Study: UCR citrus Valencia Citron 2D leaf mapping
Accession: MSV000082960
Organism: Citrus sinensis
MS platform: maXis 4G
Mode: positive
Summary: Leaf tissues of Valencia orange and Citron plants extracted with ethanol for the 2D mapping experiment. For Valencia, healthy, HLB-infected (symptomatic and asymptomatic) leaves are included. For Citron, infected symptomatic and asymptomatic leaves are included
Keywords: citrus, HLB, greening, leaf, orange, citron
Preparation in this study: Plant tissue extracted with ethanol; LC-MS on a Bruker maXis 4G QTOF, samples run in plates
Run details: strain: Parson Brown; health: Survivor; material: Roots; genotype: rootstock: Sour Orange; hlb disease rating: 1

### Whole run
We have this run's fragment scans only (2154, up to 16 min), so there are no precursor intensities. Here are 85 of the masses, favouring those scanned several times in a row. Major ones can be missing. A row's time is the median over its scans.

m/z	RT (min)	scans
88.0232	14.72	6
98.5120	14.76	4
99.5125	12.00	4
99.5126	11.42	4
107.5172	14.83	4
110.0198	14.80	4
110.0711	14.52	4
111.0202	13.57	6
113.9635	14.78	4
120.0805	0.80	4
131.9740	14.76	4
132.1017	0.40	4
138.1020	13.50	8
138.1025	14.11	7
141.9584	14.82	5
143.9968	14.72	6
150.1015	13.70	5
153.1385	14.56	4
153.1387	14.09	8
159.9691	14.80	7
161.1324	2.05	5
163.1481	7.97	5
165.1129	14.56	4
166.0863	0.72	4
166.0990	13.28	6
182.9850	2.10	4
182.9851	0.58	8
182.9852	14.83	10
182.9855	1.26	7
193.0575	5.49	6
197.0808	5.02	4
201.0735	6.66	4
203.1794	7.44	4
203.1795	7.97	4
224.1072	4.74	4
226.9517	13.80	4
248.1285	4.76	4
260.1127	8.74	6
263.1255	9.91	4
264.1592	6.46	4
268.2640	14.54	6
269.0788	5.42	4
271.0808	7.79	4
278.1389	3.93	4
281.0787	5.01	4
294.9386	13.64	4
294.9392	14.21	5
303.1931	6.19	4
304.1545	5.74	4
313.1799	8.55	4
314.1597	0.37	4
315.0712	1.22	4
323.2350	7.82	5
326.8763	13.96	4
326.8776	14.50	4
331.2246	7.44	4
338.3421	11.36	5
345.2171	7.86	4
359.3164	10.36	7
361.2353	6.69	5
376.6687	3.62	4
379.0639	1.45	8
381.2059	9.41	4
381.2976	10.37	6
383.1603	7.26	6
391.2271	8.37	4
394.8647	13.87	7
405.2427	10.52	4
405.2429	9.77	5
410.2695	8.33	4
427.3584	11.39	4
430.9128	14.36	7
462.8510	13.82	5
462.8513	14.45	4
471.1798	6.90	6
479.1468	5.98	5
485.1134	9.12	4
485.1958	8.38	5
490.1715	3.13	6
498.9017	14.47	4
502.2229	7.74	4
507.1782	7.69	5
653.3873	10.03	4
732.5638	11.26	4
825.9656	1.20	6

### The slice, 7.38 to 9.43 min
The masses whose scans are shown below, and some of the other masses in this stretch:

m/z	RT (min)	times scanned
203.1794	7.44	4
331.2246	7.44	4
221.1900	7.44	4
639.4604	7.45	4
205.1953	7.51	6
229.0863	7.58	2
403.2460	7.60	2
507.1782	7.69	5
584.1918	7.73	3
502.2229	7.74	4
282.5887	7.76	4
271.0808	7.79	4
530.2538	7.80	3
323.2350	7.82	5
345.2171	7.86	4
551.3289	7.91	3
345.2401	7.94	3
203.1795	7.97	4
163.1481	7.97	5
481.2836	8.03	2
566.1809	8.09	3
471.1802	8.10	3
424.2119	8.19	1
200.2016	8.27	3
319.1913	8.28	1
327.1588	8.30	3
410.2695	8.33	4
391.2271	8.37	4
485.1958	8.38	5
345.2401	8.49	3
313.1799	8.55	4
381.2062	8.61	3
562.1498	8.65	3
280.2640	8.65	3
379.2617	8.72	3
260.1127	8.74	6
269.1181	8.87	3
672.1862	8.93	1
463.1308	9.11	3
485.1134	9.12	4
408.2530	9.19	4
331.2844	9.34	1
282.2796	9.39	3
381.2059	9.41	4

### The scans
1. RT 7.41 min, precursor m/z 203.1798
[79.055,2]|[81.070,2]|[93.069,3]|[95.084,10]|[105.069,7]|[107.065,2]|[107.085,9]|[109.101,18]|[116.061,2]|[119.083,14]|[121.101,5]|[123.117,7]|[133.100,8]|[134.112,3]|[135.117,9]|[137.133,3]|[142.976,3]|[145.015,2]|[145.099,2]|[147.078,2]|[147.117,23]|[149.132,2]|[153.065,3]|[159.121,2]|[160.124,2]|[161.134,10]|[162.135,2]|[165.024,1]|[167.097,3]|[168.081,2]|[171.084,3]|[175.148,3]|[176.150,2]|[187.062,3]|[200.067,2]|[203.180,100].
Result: Ion formula C15H23+; adduct and structure open.
Peak assignments: 79.055 C6H7+; 81.070 C6H9+; 93.069 C7H9+; 95.084 C7H11+; 105.069 C8H9+ (loss of C7H14); 107.085 C8H11+ (loss of C7H12); 109.101 C8H13+ (loss of C7H10); 121.101 C9H13+ (loss of C6H10); 123.117 C9H15+ (loss of C6H8); 133.100 C10H13+ (loss of C5H10); 135.117 C10H15+ (loss of C5H8); 137.133 C10H17+ (loss of C5H6); 147.117 C11H15+ (loss of C4H8); 149.132 C11H17+ (loss of C4H6); 161.134 C12H17+ (loss of C3H6); 175.148 C13H19+ (loss of C2H4); 203.180 C15H23+ (precursor)

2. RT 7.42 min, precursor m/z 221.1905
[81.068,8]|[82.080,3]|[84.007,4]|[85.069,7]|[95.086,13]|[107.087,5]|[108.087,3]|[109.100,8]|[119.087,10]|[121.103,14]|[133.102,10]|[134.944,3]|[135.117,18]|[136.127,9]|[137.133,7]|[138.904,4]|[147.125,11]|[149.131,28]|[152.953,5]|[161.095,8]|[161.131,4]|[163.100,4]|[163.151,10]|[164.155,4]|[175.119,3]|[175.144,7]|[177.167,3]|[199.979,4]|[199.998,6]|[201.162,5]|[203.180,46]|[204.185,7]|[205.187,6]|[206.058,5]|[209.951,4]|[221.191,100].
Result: Ion formula C15H25O+; adduct and structure open.
Ranked candidates for C15H24O [M+H]+: b-Caryophyllene oxide, C=C1CCC2OC2(C)CCC2C1CC2(C)C, p=15%; Nootkatol, C=C(C)C1CCC2=CC(O)CC(C)C2(C)C1, p=4%; other, p=81%
Peak assignments: 95.086 C7H11+; 107.087 C8H11+; 109.100 C8H13+; 119.087 C9H11+; 121.103 C9H13+; 133.102 C10H13+ (loss of C5H12O); 135.117 C10H15+ (loss of C5H10O); 137.133 C10H17+ (loss of C5H8O); 149.131 C11H17+ (loss of C4H8O); 161.131 C12H17+ (loss of C3H8O); 203.180 C15H23+ (loss of H2O); 221.191 C15H25O+ (precursor)

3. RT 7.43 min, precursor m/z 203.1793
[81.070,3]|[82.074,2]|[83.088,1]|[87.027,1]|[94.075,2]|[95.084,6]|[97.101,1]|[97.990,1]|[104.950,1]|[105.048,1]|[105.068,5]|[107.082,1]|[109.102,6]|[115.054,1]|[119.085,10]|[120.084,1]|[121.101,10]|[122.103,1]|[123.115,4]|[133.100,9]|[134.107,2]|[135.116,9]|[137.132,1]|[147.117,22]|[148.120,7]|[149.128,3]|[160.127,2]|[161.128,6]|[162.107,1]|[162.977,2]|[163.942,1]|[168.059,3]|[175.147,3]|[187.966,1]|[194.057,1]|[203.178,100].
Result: Ion formula C15H23+; adduct and structure open.
Peak assignments: 81.070 C6H9+; 97.101 C7H13+; 105.068 C8H9+ (loss of C7H14); 109.102 C8H13+ (loss of C7H10); 119.085 C9H11+ (loss of C6H12); 121.101 C9H13+ (loss of C6H10); 133.100 C10H13+ (loss of C5H10); 135.116 C10H15+ (loss of C5H8); 137.132 C10H17+ (loss of C5H6); 147.117 C11H15+ (loss of C4H8); 175.147 C13H19+ (loss of C2H4); 203.178 C15H23+ (precursor)

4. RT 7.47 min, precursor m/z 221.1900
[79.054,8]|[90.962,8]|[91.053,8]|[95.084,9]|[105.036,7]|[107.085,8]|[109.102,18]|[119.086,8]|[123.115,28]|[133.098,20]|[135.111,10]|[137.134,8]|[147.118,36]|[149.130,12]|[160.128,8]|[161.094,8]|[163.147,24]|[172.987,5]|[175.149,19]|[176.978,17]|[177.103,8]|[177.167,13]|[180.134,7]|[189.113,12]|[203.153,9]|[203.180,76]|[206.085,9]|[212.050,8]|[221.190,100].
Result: Ion formula C15H25O+; adduct and structure open. Likely class: Prenol lipids.
Peak assignments: 79.054 C6H7+; 107.085 C8H11+; 109.102 C8H13+; 119.086 C9H11+; 137.134 C10H17+ (loss of C5H8O); 147.118 C11H15+ (loss of C4H10O); 163.147 C12H19+ (loss of C3H6O); 175.149 C13H19+ (loss of C2H6O); 203.180 C15H23+ (loss of H2O); 221.190 C15H25O+ (precursor)

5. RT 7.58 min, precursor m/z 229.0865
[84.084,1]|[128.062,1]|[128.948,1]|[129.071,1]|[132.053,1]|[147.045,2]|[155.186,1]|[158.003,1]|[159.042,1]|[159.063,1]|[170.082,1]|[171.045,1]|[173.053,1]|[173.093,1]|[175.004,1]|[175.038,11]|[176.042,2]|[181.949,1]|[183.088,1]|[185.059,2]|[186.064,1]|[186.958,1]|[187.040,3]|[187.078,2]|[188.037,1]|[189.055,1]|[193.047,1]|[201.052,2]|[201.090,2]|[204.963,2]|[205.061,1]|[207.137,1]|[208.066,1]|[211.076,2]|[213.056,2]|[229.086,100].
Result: Ion formula C14H13O3+; adduct and structure open.
Ranked candidates: angenomalin, C=C(C)C1Cc2c(ccc3ccc(=O)oc23)O1 as [M+H]+, p=14%; 2-prop-1-en-2-yl-2,3-dihydrofuro[2,3-g]chromen-6-one, C=C(C)C1Cc2cc3oc(=O)ccc3cc2O1 as [M+H]+, p=8%; Marmesin, CC(C)(O)C1Cc2cc3ccc(=O)oc3cc2O1 as [M+H-H2O]+, p=4%; other, p=74%
Peak assignments: 129.071 C10H9+; 147.045 C9H7O2+ (loss of C5H6O); 171.045 C11H7O2+ (loss of C3H6O); 175.038 C10H7O3+ (loss of C4H6); 185.059 C12H9O2+ (loss of C2H4O); 187.040 C11H7O3+ (loss of C3H6); 189.055 C11H9O3+ (loss of C3H4); 201.090 C13H13O2+ (loss of CO); 211.076 C14H11O2+ (loss of H2O); 213.056 C13H9O3+ (loss of CH4); 229.086 C14H13O3+ (precursor)

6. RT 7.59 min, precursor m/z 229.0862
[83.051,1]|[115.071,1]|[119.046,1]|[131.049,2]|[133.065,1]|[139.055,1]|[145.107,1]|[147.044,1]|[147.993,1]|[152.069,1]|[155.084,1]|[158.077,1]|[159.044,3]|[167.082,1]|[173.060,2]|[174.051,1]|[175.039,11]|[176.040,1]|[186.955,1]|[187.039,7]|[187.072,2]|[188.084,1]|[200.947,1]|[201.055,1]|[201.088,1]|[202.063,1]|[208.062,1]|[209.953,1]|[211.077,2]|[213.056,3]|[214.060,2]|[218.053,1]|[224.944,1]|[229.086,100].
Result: Ion formula C14H13O3+; adduct and structure open.
Peak assignments: 131.049 C9H7O+ (loss of C5H6O2); 133.065 C9H9O+ (loss of C5H4O2); 139.055 C11H7+ (loss of C3H6O3); 147.044 C9H7O2+ (loss of C5H6O); 159.044 C10H7O2+ (loss of C4H6O); 173.060 C11H9O2+ (loss of C3H4O); 175.039 C10H7O3+ (loss of C4H6); 187.039 C11H7O3+ (loss of C3H6); 201.055 C12H9O3+ (loss of C2H4); 211.077 C14H11O2+ (loss of H2O); 213.056 C13H9O3+ (loss of CH4); 229.086 C14H13O3+ (precursor)

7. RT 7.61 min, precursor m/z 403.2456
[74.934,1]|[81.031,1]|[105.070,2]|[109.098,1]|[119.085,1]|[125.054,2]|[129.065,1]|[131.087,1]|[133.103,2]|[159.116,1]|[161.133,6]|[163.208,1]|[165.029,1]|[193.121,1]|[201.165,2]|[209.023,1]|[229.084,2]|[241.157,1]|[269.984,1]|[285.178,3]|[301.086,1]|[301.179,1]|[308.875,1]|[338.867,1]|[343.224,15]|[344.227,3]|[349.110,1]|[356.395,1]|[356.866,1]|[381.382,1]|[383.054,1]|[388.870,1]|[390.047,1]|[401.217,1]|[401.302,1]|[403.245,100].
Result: Likely formula C22H36O5 ([M+Na]+, ion C22H36NaO5+). Likely class: Prenol lipids.
Peak assignments: 81.031 C3H6NaO+; 105.070 C8H9+; 119.085 C9H11+; 159.116 C12H15+; 161.133 C12H17+; 201.165 C15H21+; 229.084 C12H14NaO3+; 241.157 C15H22NaO+; 343.224 C20H32NaO3+ (loss of C2H4O2); 403.245 C22H36NaO5+ (precursor)

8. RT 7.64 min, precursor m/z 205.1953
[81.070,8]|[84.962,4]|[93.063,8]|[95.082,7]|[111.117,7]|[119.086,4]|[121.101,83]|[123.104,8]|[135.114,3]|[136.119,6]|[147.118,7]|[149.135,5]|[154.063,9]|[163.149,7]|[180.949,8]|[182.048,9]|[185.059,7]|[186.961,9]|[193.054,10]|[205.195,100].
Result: Ion formula C15H25+; adduct and structure open.
Peak assignments: 81.070 C6H9+; 111.117 C8H15+ (loss of C7H10); 119.086 C9H11+ (loss of C6H14); 121.101 C9H13+ (loss of C6H12); 163.149 C12H19+ (loss of C3H6); 205.195 C15H25+ (precursor)

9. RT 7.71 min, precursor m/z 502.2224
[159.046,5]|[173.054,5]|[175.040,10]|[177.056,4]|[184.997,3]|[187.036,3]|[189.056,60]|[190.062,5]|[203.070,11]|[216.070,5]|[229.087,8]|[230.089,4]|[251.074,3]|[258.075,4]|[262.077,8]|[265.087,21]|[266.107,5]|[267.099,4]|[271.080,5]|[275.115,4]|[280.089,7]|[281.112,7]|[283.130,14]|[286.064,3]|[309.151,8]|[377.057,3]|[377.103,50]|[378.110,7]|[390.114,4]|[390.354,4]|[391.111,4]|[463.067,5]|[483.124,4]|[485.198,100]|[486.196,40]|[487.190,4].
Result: Likely formula C30H28O6 ([M+NH4]+, ion C30H32NO6+). Likely class: Coumarins and derivatives.
Peak assignments: 175.040 C10H7O3+; 177.056 C10H9O3+; 189.056 C11H9O3+; 203.070 C12H11O3+; 229.087 C14H13O3+; 265.087 C17H13O3+; 283.130 C18H19O3+; 377.103 C22H17O6+; 485.198 C30H29O6+ (loss of NH3)

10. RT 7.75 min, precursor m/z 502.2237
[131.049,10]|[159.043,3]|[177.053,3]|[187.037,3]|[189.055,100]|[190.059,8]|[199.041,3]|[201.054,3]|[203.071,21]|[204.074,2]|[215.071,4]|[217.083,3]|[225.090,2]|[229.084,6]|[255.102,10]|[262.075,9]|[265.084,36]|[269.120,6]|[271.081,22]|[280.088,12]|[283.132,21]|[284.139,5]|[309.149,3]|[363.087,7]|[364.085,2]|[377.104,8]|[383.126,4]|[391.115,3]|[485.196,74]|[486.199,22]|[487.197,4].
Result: Likely formula C30H28O6 ([M+NH4]+, ion C30H32NO6+). Likely class: Coumarins and derivatives.
Peak assignments: 131.049 C9H7O+; 189.055 C11H9O3+; 203.071 C12H11O3+; 215.071 C13H11O3+; 255.102 C16H15O3+; 265.084 C17H13O3+; 283.132 C18H19O3+; 363.087 C21H15O6+; 377.104 C22H17O6+; 383.126 C25H19O4+; 485.196 C30H29O6+ (loss of NH3)

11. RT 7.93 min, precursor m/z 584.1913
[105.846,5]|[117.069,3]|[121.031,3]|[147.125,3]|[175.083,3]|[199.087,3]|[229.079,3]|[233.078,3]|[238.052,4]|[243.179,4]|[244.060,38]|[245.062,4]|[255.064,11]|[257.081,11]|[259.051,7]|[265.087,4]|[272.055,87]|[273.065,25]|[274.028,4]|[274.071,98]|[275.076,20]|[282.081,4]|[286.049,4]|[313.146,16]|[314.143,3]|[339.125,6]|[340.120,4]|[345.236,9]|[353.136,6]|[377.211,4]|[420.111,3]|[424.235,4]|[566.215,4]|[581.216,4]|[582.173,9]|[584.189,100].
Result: Ion formula C33H30NO9+; adduct and structure open.
Peak assignments: 244.060 C13H10NO4+; 255.064 C15H11O4+; 257.081 C15H13O4+; 265.087 C17H13O3+; 272.055 C14H10NO5+; 274.071 C14H12NO5+; 282.081 C9H16NO9+; 353.136 C21H21O5+; 584.189 C33H30NO9+ (precursor)

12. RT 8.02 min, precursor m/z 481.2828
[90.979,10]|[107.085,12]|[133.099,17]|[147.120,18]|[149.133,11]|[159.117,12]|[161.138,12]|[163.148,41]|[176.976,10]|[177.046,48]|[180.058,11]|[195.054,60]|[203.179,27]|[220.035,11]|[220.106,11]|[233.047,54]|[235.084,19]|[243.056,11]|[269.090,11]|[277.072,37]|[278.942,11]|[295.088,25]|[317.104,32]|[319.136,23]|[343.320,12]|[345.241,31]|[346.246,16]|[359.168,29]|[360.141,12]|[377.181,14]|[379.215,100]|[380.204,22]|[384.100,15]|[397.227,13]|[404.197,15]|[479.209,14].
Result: Low-mass fragments fit 163.148 C12H19+, 159.117 C12H15+, 149.133 C11H17+.

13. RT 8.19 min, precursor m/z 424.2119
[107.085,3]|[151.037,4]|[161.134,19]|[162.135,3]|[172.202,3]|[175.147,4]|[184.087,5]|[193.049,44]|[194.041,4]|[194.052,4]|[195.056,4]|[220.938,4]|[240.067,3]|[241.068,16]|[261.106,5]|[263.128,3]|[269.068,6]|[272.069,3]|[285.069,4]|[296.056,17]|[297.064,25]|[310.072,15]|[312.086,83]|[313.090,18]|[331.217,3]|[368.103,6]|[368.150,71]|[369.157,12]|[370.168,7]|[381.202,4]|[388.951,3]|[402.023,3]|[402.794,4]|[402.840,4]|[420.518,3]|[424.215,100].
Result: Likely formula C25H29NO5 ([M+H]+, ion C25H30NO5+). Likely class: Quinolines and derivatives.
Ranked candidates for C25H29NO5 [M+H]+: COc1c(O)c(CC=C(C)C)c(O)c2c(=O)c3c(CC=C(C)C)ccc(O)c3n(C)c12, p=13%; other, p=87%
Peak assignments: 151.037 C8H7O3+; 161.134 C12H17+; 175.147 C13H19+; 193.049 C10H9O4+; 240.067 C14H10NO3+; 263.128 C15H19O4+; 296.056 C16H10NO5+; 310.072 C17H12NO5+; 312.086 C17H14NO5+; 368.150 C21H22NO5+ (loss of C4H8); 370.168 C21H24NO5+ (loss of C4H6); 424.215 C25H30NO5+ (precursor)

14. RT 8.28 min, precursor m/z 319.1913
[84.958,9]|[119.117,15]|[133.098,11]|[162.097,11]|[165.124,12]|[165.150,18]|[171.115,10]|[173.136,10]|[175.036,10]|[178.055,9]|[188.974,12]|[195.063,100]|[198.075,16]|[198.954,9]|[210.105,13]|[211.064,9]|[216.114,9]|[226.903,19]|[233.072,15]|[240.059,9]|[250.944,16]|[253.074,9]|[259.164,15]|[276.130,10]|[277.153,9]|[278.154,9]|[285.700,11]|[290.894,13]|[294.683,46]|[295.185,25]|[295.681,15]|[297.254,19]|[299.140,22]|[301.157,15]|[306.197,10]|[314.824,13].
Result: Tentative composition C19H27O4+. A better scan would help confirm this. Much of the strong signal is not assigned to this ion.

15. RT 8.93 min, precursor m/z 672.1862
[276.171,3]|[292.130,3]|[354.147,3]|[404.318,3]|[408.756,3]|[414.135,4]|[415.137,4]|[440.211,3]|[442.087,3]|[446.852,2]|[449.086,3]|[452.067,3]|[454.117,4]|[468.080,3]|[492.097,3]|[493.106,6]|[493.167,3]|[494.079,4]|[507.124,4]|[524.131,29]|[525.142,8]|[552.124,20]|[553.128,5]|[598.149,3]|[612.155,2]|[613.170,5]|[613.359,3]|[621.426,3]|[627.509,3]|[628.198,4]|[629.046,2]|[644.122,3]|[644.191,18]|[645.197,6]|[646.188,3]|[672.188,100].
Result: Mass differences fit CO to 644.191, CO2 to 628.198.

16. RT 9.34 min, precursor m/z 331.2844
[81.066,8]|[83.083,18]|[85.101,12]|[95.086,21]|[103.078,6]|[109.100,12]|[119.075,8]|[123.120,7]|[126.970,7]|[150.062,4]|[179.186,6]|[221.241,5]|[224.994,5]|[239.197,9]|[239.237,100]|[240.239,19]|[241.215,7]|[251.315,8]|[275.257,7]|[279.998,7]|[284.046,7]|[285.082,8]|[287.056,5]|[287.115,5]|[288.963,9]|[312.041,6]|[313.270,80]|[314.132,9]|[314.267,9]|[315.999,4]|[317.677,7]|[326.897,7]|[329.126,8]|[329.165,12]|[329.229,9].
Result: Likely formula C19H38O4 ([M+H]+, ion C19H39O4+). Likely class: Glycerolipids.
Peak assignments: 85.101 C6H13+; 95.086 C7H11+; 109.100 C8H13+; 239.237 C16H31O+ (loss of C3H8O3); 241.215 C15H29O2+ (loss of C4H10O2); 275.257 C16H35O3+ (loss of C3H4O)

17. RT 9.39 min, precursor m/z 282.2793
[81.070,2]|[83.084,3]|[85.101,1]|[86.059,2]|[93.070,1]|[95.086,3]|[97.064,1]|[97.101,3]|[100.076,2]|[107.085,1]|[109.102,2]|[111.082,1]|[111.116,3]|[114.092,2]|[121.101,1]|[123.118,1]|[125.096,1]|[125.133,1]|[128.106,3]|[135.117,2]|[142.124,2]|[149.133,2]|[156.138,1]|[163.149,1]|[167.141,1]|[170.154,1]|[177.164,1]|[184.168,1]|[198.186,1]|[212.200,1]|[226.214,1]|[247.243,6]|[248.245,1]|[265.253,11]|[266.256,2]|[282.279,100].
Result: Likely formula C18H35NO ([M+H]+, ion C18H36NO+). Likely class: Fatty Acyls.
Peak assignments: 81.070 C6H9+; 83.084 C6H11+; 85.101 C6H13+; 86.059 C4H8NO+; 93.070 C7H9+; 95.086 C7H11+; 97.064 C6H9O+; 97.101 C7H13+; 100.076 C5H10NO+; 107.085 C8H11+; 109.102 C8H13+; 111.116 C8H15+; 114.092 C6H12NO+; 121.101 C9H13+; 123.118 C9H15+; 125.096 C8H13O+; 125.133 C9H17+; 128.106 C7H14NO+; 135.117 C10H15+; 142.124 C8H16NO+; 149.133 C11H17+; 156.138 C9H18NO+; 170.154 C10H20NO+; 184.168 C11H22NO+ (loss of C7H14); 198.186 C12H24NO+ (loss of C6H12); 212.200 C13H26NO+ (loss of C5H10); 247.243 C18H31+ (loss of H2O + NH3); 265.253 C18H33O+ (loss of NH3); 282.279 C18H36NO+ (precursor)

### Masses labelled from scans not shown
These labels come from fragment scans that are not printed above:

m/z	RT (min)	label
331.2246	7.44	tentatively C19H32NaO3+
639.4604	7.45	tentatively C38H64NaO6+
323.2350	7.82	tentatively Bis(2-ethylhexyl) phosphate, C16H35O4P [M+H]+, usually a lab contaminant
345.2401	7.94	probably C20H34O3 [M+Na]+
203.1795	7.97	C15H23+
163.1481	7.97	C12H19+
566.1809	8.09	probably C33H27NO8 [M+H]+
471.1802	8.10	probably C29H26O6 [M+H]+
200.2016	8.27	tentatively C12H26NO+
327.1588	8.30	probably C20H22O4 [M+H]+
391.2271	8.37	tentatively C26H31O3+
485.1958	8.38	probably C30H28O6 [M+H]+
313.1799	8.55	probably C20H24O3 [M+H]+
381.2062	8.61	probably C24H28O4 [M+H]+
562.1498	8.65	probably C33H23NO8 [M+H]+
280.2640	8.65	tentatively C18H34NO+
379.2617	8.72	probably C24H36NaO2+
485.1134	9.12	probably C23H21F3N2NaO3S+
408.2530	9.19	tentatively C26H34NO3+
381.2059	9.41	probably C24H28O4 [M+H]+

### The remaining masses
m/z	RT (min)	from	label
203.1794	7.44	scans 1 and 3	C15H23+
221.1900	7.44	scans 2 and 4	C15H25O+
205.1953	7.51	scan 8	C15H25+
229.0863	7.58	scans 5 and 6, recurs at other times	C14H13O3+ (perhaps background, or a peak's tail)
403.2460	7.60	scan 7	probably C22H36O5 [M+Na]+
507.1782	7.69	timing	probably [M+Na]+ of the molecule that gives 502.2229 (C30H28O6)
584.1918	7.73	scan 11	C33H30NO9+
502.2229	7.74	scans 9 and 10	probably C30H28O6 [M+NH4]+
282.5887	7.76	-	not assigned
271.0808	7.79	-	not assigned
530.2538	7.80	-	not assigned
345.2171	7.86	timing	probably [M+Na]+ of the molecule that gives 323.2350 (tentatively Bis(2-ethylhexyl) phosphate), usually a lab contaminant
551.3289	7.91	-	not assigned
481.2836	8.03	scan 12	not assigned
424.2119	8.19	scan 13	probably C25H29NO5 [M+H]+
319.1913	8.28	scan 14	tentatively C19H27O4+ (the spectrum may be mixed)
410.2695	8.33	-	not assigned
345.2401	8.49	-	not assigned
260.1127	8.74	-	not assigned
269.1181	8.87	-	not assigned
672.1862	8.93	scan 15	not assigned
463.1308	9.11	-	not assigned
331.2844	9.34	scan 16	probably C19H38O4 [M+H]+
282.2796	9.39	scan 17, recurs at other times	probably C18H35NO [M+H]+ (perhaps background, or a peak's tail)

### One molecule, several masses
- At 7.74 min, 2 masses probably come from one molecule, C30H28O6: 502.2229 [M+NH4]+ and 507.1782 [M+Na]+.
- At 7.82 min, 2 masses probably come from one molecule, tentatively Bis(2-ethylhexyl) phosphate (C16H35O4P), usually a lab contaminant: 323.2350 [M+H]+ and 345.2171 [M+Na]+.